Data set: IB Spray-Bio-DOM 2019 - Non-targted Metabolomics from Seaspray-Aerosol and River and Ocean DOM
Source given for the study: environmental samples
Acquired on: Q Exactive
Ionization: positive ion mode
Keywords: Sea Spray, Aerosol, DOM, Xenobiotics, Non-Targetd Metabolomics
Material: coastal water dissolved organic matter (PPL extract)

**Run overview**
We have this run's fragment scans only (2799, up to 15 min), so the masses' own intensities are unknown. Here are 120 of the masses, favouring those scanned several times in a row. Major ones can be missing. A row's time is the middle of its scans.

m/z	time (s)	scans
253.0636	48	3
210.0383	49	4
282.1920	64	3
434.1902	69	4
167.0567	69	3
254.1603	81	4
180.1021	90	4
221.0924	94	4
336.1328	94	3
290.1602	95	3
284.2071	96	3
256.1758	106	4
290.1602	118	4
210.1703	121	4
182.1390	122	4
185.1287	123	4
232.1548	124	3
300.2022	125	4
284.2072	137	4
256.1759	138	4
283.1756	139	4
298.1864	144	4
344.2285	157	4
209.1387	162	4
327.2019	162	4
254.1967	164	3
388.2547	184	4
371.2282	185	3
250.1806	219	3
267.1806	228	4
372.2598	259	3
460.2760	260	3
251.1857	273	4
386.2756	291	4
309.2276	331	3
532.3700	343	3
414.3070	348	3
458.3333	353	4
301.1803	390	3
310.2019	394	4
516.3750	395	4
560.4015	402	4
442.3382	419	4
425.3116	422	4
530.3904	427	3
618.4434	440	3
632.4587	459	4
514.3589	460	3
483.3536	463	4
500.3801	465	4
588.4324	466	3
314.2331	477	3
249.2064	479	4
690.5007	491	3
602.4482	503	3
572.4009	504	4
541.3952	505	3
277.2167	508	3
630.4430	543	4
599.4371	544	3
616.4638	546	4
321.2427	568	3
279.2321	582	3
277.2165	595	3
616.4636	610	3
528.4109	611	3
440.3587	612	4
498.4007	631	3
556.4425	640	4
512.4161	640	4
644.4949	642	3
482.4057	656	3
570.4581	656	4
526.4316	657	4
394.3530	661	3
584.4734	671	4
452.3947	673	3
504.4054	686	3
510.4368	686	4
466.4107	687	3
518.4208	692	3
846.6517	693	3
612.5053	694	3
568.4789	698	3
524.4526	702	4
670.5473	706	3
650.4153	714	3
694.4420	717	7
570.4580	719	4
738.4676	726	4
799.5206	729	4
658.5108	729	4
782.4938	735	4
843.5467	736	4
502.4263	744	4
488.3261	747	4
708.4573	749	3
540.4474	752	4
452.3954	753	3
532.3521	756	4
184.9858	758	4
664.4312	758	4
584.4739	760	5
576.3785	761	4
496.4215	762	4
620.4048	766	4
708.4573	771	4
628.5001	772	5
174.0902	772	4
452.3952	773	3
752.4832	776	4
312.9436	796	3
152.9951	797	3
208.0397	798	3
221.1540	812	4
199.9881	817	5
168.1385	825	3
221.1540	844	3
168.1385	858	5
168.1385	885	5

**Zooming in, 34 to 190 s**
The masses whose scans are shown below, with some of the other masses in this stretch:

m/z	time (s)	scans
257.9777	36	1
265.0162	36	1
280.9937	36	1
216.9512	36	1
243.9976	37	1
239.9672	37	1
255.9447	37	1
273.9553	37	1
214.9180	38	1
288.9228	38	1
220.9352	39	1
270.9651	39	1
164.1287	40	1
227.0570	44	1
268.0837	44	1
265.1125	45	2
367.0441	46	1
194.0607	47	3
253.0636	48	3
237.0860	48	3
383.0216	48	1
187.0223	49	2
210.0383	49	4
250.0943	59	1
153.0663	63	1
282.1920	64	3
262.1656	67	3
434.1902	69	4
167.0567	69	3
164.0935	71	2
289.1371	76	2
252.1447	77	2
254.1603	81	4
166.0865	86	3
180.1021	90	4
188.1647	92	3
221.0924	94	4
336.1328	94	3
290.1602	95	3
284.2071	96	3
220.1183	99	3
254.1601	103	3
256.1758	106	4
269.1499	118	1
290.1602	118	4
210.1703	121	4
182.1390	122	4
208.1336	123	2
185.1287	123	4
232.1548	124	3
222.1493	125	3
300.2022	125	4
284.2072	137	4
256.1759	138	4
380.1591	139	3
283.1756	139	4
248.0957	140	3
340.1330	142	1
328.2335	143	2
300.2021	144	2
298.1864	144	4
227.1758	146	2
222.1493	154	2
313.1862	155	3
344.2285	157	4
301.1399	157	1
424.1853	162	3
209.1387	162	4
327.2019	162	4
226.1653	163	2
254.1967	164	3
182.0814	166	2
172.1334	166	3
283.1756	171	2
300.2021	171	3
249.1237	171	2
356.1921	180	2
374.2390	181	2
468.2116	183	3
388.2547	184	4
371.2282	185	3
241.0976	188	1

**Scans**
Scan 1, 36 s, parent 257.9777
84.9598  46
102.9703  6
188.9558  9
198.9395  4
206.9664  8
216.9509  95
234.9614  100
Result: Reads as inorganic or metal-containing ion. Estimated probability 0.80.

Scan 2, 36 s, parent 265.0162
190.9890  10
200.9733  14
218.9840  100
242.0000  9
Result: Reads as metal adduct ion. Estimated probability 0.66.

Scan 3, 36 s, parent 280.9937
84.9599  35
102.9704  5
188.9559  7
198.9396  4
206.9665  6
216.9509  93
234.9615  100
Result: Reads as inorganic or metal-containing ion. Estimated probability 0.80.

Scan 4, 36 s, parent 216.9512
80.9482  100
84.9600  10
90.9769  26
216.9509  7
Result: Reads as inorganic or metal-containing ion. Estimated probability 0.80.

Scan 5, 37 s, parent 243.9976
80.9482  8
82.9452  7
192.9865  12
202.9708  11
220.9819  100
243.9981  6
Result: Reads as inorganic or metal-containing ion. Estimated probability 0.80.

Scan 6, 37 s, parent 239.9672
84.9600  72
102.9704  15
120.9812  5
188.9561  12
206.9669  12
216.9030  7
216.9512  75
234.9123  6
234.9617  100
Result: Reads as inorganic or metal-containing ion. Estimated probability 0.80.

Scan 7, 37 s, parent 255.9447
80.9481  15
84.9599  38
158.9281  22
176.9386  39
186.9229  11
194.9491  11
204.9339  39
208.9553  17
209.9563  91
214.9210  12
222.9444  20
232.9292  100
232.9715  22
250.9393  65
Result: Reads as inorganic or metal-containing ion. Estimated probability 0.80.

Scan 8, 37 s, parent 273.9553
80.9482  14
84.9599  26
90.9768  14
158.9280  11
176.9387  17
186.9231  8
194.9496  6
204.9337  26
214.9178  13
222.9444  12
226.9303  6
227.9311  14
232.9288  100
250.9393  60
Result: Reads as inorganic or metal-containing ion. Estimated probability 0.80.

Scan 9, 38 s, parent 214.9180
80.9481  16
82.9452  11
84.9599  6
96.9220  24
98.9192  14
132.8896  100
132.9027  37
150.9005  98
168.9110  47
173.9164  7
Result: Reads as inorganic or metal-containing ion. Estimated probability 0.80.

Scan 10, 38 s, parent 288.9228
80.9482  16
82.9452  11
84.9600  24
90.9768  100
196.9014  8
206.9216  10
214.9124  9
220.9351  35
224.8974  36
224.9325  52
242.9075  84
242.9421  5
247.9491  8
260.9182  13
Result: Reads as inorganic or metal-containing ion. Estimated probability 0.80.

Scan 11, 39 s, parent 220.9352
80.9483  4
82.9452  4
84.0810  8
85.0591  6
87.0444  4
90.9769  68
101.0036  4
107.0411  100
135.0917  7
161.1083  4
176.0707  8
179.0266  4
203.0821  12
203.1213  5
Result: Not annotated.

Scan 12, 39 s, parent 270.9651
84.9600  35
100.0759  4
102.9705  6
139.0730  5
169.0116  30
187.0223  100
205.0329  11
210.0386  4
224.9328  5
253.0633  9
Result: Reads as inorganic or metal-containing ion. A better scan would help confirm this. Estimated probability 0.78.

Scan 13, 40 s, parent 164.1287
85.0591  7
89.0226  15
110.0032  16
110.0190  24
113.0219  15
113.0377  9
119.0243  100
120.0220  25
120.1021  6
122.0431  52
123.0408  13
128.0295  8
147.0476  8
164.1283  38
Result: Best ion formula, uncertain: C7H18NO3+. A better scan would help confirm this. Some main peaks are unassigned, so the spectrum may be mixed.

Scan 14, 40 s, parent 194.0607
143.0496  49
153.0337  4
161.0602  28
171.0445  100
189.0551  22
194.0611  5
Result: Likely calcium adduct ion: CaC7H12N3O+. Estimated probability 0.75.

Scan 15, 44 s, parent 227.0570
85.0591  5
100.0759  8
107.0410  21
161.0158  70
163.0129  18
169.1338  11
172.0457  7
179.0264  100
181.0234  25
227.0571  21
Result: Small ions: 100.0759 C5H10NO+.

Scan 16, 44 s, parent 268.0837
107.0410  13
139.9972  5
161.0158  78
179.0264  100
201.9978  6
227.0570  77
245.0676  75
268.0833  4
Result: Likely calcium adduct ion: CaC9H19NO4Na+. Estimated probability 0.68.

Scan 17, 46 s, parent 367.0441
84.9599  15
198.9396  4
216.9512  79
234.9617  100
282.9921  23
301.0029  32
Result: Reads as inorganic or metal-containing ion. Estimated probability 0.80.

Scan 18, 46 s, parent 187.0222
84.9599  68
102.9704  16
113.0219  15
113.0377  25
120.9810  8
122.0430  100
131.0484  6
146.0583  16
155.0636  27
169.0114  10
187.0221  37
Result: Precursor loses H2O to 169.0114, C2H2O3 to 113.0219.

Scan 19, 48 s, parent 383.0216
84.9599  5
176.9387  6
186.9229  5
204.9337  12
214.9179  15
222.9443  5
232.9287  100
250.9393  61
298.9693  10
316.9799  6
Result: Reads as inorganic or metal-containing ion. Estimated probability 0.80.

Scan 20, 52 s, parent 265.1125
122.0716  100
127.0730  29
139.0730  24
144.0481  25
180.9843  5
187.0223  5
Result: Best ion formula, uncertain: C12H17N4OS+. The call may need more than this one scan. Estimated probability 0.70.
Peak formulas, by exact mass:
122.0716 C6H8N3+ (C6H9NOS lost)
144.0481 C6H10NOS+ (C6H7N3 lost)

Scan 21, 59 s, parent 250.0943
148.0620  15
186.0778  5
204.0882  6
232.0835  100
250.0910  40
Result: C10H12N5O3+; most likely C10H11N5O3 as [M+H]+. No structure assigned. Estimated probability 0.97.
Possible structures for C10H11N5O3 [M+H]+ (probability):
O=C(O)C(=CCNc1ncnc2nc[nH]c12)CO (in silico), p=0.08
8,5'-Cyclo-2'-deoxyadenosine, Nc1ncnc2c1nc1n2C2CC(O)C(O2)C1O, p=0.06
other, p=0.86
Peak formulas, by exact mass:
148.0620 C6H6N5+ (C4H6O3 lost)
186.0778 C9H8N5+ (CH2O2 + H2O lost)
204.0882 C9H10N5O+ (CH2O2 lost)
232.0835 C10H10N5O2+ (H2O lost)
250.0910 precursor

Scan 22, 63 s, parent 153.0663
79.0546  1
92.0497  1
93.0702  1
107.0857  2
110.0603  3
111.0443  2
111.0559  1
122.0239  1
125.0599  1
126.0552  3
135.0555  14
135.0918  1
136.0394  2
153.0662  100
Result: C7H9N2O2+; most likely C7H8N2O2 as [M+H]+. No structure assigned. Estimated probability 0.93.
Peak formulas, by exact mass:
79.0546 C6H7+ (CH2N2O2 lost)
92.0497 C6H6N+ (CH3NO2 lost)
110.0603 C6H8NO+ (HNCO lost)
111.0443 C6H7O2+ (CH2N2 lost)
111.0559 C5H7N2O+ (C2H2O lost)
122.0239 C6H4NO2+ (CH5N lost)
126.0552 C6H8NO2+ (HCN lost)
135.0555 C7H7N2O+ (H2O lost)
136.0394 C7H6NO2+ (NH3 lost)
153.0662 precursor

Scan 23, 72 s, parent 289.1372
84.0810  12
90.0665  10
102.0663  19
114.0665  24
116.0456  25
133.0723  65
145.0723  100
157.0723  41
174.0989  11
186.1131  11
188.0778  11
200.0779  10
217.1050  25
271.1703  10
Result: Composition C8H17N8O4+; not identified further. Estimated probability 0.98.
Peak formulas, by exact mass:
102.0663 C3H8N3O+ (C5H9N5O3 lost)
114.0665 C4H8N3O+ (C4H9N5O3 lost)
116.0456 C3H6N3O2+ (C5H11N5O2 lost)
145.0723 C4H9N4O2+ (C4H8N4O2 lost)
157.0723 C5H9N4O2+ (C3H8N4O2 lost)
174.0989 C5H12N5O2+ (C3H5N3O2 lost)
188.0778 C5H10N5O3+ (C3H7N3O lost)
200.0779 C6H10N5O3+ (C2H7N3O lost)
217.1050 C6H13N6O3+ (C2H4N2O lost)

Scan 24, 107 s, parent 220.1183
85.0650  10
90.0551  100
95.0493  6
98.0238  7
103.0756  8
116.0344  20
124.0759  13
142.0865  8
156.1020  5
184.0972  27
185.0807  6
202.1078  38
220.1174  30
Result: Level 2: pantothenic acid | C9H17NO5 | [M+H]+ | CC(C)(CO)C(O)C(=O)NCCC(=O)O. Belongs to Organooxygen compounds.
Peak formulas, by exact mass:
85.0650 C5H9O+ (C4H9NO4 lost)
90.0551 C3H8NO2+ (C6H10O3 lost)
95.0493 C6H7O+
98.0238 C4H4NO2+
103.0756 C5H11O2+ (piece *C(O)C(C)(C)CO)
116.0344 C4H6NO3+ (piece *C(=O)NCCC(=O)O)
124.0759 C7H10NO+
142.0865 C7H12NO2+ (C2H6O3 lost)
156.1020 C8H14NO2+ (CH2O2 + H2O lost)
184.0972 C9H14NO3+ (2 H2O lost)
202.1078 C9H16NO4+ (H2O lost)
220.1174 precursor

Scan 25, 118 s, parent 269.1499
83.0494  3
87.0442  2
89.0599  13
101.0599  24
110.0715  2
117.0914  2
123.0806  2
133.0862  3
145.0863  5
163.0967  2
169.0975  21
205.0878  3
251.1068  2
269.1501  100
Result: Best ion formula, uncertain: C13H21N2O4+. Estimated probability 0.82.
Peak formulas, by exact mass:
83.0494 C5H7O+ (C8H14N2O3 lost)
87.0442 C4H7O2+ (C9H14N2O2 lost)
89.0599 C4H9O2+ (C9H12N2O2 lost)
101.0599 C5H9O2+ (C8H12N2O2 lost)
117.0914 C6H13O2+ (C7H8N2O2 lost)
123.0806 C8H11O+ (C5H10N2O3 lost)
145.0863 C7H13O3+ (C6H8N2O lost)
163.0967 C7H15O4+ (C6H6N2 lost)
169.0975 C8H13N2O2+ (C5H8O2 lost)
269.1501 precursor

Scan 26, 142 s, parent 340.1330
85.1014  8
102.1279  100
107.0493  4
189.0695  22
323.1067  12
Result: [M+H]+ of C15H21N3O4S; a weak lead is CC1(C)SC(CNC(=O)C(N)c2ccc(O)cc2)NC1C(=O)O or something close to it. Estimated probability 0.52.
Possible structures for C15H21N3O4S [M+H]+ (probability):
CC1(C)SC(CNC(=O)C(N)c2ccc(O)cc2)NC1C(=O)O, p=0.36
other, p=0.64
Peak formulas, by exact mass:
85.1014 C6H13+
102.1279 C6H16N+
107.0493 C7H7O+
189.0695 C7H13N2O2S+ (C8H9NO2 lost)
323.1067 C15H19N2O4S+ (NH3 lost)

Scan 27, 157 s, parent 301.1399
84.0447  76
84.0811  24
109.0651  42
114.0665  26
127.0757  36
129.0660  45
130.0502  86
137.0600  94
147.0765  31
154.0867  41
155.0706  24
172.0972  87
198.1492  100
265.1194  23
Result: Composition C13H21N2O6+; not identified further. Estimated probability 1.00. Likely class: Carboxylic acids and derivatives.
Peak formulas, by exact mass:
84.0447 C4H6NO+
84.0811 C5H10N+
109.0651 C7H9O+ (C6H12N2O5 lost)
127.0757 C7H11O2+ (C6H10N2O4 lost)
129.0660 C5H9N2O2+ (C8H12O4 lost)
130.0502 C5H8NO3+ (C8H13NO3 lost)
137.0600 C8H9O2+ (C5H12N2O4 lost)
147.0765 C5H11N2O3+ (C8H10O3 lost)
154.0867 C8H12NO2+ (C5H9NO4 lost)
155.0706 C8H11O3+ (C5H10N2O3 lost)
172.0972 C8H14NO3+ (C5H7NO3 lost)
198.1492 C11H20NO2+ (C2HNO4 lost)
265.1194 C13H17N2O4+ (2 H2O lost)

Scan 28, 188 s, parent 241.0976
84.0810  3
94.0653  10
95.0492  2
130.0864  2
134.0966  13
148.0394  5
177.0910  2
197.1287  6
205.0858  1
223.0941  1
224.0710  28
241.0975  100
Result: C14H13N2O2+; most likely C14H12N2O2 as [M+H]+. No structure assigned. Estimated probability 0.96.
Peak formulas, by exact mass:
94.0653 C6H8N+ (C8H5NO2 lost)
95.0492 C6H7O+ (C8H6N2O lost)
148.0394 C8H6NO2+ (C6H7N lost)
224.0710 C14H10NO2+ (NH3 lost)
241.0975 precursor

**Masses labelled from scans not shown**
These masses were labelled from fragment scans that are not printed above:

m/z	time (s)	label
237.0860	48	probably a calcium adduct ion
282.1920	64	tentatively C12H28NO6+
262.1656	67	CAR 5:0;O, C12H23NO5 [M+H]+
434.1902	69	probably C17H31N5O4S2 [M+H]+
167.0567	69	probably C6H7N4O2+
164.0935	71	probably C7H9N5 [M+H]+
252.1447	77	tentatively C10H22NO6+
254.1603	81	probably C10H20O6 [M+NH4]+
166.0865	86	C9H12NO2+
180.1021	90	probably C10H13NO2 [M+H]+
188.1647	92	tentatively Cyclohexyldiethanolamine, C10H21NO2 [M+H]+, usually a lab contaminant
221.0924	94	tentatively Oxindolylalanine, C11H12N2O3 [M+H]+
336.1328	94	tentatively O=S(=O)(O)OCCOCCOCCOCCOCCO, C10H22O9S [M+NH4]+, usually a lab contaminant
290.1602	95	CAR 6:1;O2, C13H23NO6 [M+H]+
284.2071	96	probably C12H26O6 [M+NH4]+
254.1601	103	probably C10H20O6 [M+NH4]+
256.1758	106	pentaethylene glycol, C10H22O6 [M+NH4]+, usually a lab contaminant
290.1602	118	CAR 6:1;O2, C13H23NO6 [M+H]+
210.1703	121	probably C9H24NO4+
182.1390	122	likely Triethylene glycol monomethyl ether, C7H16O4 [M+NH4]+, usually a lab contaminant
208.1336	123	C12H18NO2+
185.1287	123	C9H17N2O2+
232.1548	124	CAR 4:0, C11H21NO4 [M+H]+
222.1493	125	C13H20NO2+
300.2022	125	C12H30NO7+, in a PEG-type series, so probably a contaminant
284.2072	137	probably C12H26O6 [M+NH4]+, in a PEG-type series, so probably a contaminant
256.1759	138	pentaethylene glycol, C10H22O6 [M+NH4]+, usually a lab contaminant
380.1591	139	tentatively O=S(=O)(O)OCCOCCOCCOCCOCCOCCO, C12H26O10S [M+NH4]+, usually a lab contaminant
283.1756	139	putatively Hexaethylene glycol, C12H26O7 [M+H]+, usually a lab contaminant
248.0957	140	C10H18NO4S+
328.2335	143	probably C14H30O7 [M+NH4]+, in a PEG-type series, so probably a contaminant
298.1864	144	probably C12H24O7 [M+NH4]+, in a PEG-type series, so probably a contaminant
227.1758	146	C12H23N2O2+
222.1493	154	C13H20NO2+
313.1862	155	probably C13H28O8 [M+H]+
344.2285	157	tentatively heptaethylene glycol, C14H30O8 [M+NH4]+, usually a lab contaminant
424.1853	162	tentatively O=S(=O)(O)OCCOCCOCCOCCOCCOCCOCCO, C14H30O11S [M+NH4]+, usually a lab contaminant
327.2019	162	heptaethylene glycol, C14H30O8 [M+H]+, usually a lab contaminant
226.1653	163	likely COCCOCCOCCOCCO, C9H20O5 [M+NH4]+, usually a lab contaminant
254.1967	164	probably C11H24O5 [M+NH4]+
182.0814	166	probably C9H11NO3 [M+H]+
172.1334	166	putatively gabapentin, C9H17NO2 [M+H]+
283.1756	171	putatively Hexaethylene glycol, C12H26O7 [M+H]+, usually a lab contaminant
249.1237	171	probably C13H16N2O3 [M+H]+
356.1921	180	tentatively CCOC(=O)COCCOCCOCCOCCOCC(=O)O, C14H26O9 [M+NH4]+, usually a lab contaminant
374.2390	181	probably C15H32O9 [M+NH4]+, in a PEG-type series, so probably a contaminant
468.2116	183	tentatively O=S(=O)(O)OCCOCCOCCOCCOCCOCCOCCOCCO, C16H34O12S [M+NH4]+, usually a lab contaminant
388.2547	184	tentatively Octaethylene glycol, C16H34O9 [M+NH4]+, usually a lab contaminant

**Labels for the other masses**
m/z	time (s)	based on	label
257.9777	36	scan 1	probably an inorganic or metal-containing ion
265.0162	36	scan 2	probably a metal adduct ion
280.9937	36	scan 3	probably an inorganic or metal-containing ion
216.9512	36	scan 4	probably an inorganic or metal-containing ion
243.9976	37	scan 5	probably an inorganic or metal-containing ion
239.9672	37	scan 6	probably an inorganic or metal-containing ion
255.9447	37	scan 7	probably an inorganic or metal-containing ion
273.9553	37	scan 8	probably an inorganic or metal-containing ion
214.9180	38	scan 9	probably an inorganic or metal-containing ion
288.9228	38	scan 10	probably an inorganic or metal-containing ion
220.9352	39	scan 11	unknown
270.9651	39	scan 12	probably an inorganic or metal-containing ion
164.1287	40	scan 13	tentatively C7H18NO3+ (the spectrum may be mixed)
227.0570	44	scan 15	unknown
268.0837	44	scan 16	probably a calcium adduct ion
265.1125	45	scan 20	tentatively C12H17N4OS+
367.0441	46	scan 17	probably an inorganic or metal-containing ion
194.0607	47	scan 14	probably a calcium adduct ion
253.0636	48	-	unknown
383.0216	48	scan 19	probably an inorganic or metal-containing ion
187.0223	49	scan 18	unknown
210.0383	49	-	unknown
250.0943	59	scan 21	probably C10H11N5O3 [M+H]+
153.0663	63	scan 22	probably C7H8N2O2 [M+H]+
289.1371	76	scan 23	C8H17N8O4+
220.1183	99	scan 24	putatively pantothenic acid, C9H17NO5 [M+H]+
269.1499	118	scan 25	tentatively C13H21N2O4+
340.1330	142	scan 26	tentatively CC1(C)SC(CNC(=O)C(N)c2ccc(O)cc2)NC1C(=O)O or an isomer, C15H21N3O4S [M+H]+
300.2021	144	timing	probably [M+NH4]+ of the molecule that gives 283.1756 (putatively Hexaethylene glycol), usually a lab contaminant
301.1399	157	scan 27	C13H21N2O6+
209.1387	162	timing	probably [M+H]+ of the molecule that gives 226.1653 (likely COCCOCCOCCOCCO), usually a lab contaminant
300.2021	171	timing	probably [M+NH4]+ of the molecule that gives 283.1756 (putatively Hexaethylene glycol), usually a lab contaminant
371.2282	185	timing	probably [M+H]+ of the molecule that gives 388.2547 (tentatively Octaethylene glycol), usually a lab contaminant
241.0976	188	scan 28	probably C14H12N2O2 [M+H]+

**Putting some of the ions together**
- At 139 s, 2 masses probably come from one molecule, putatively Hexaethylene glycol (C12H26O7), usually a lab contaminant: 283.1756 [M+H]+ and 300.2021 [M+NH4]+.
- At 163 s, 2 masses probably come from one molecule, likely COCCOCCOCCOCCO (C9H20O5), usually a lab contaminant: 226.1653 [M+NH4]+ and 209.1387 [M+H]+.
- At 171 s, 2 masses probably come from one molecule, putatively Hexaethylene glycol (C12H26O7), usually a lab contaminant: 283.1756 [M+H]+ and 300.2021 [M+NH4]+.
- At 184 s, 2 masses probably come from one molecule, tentatively Octaethylene glycol (C16H34O9), usually a lab contaminant: 388.2547 [M+NH4]+ and 371.2282 [M+H]+.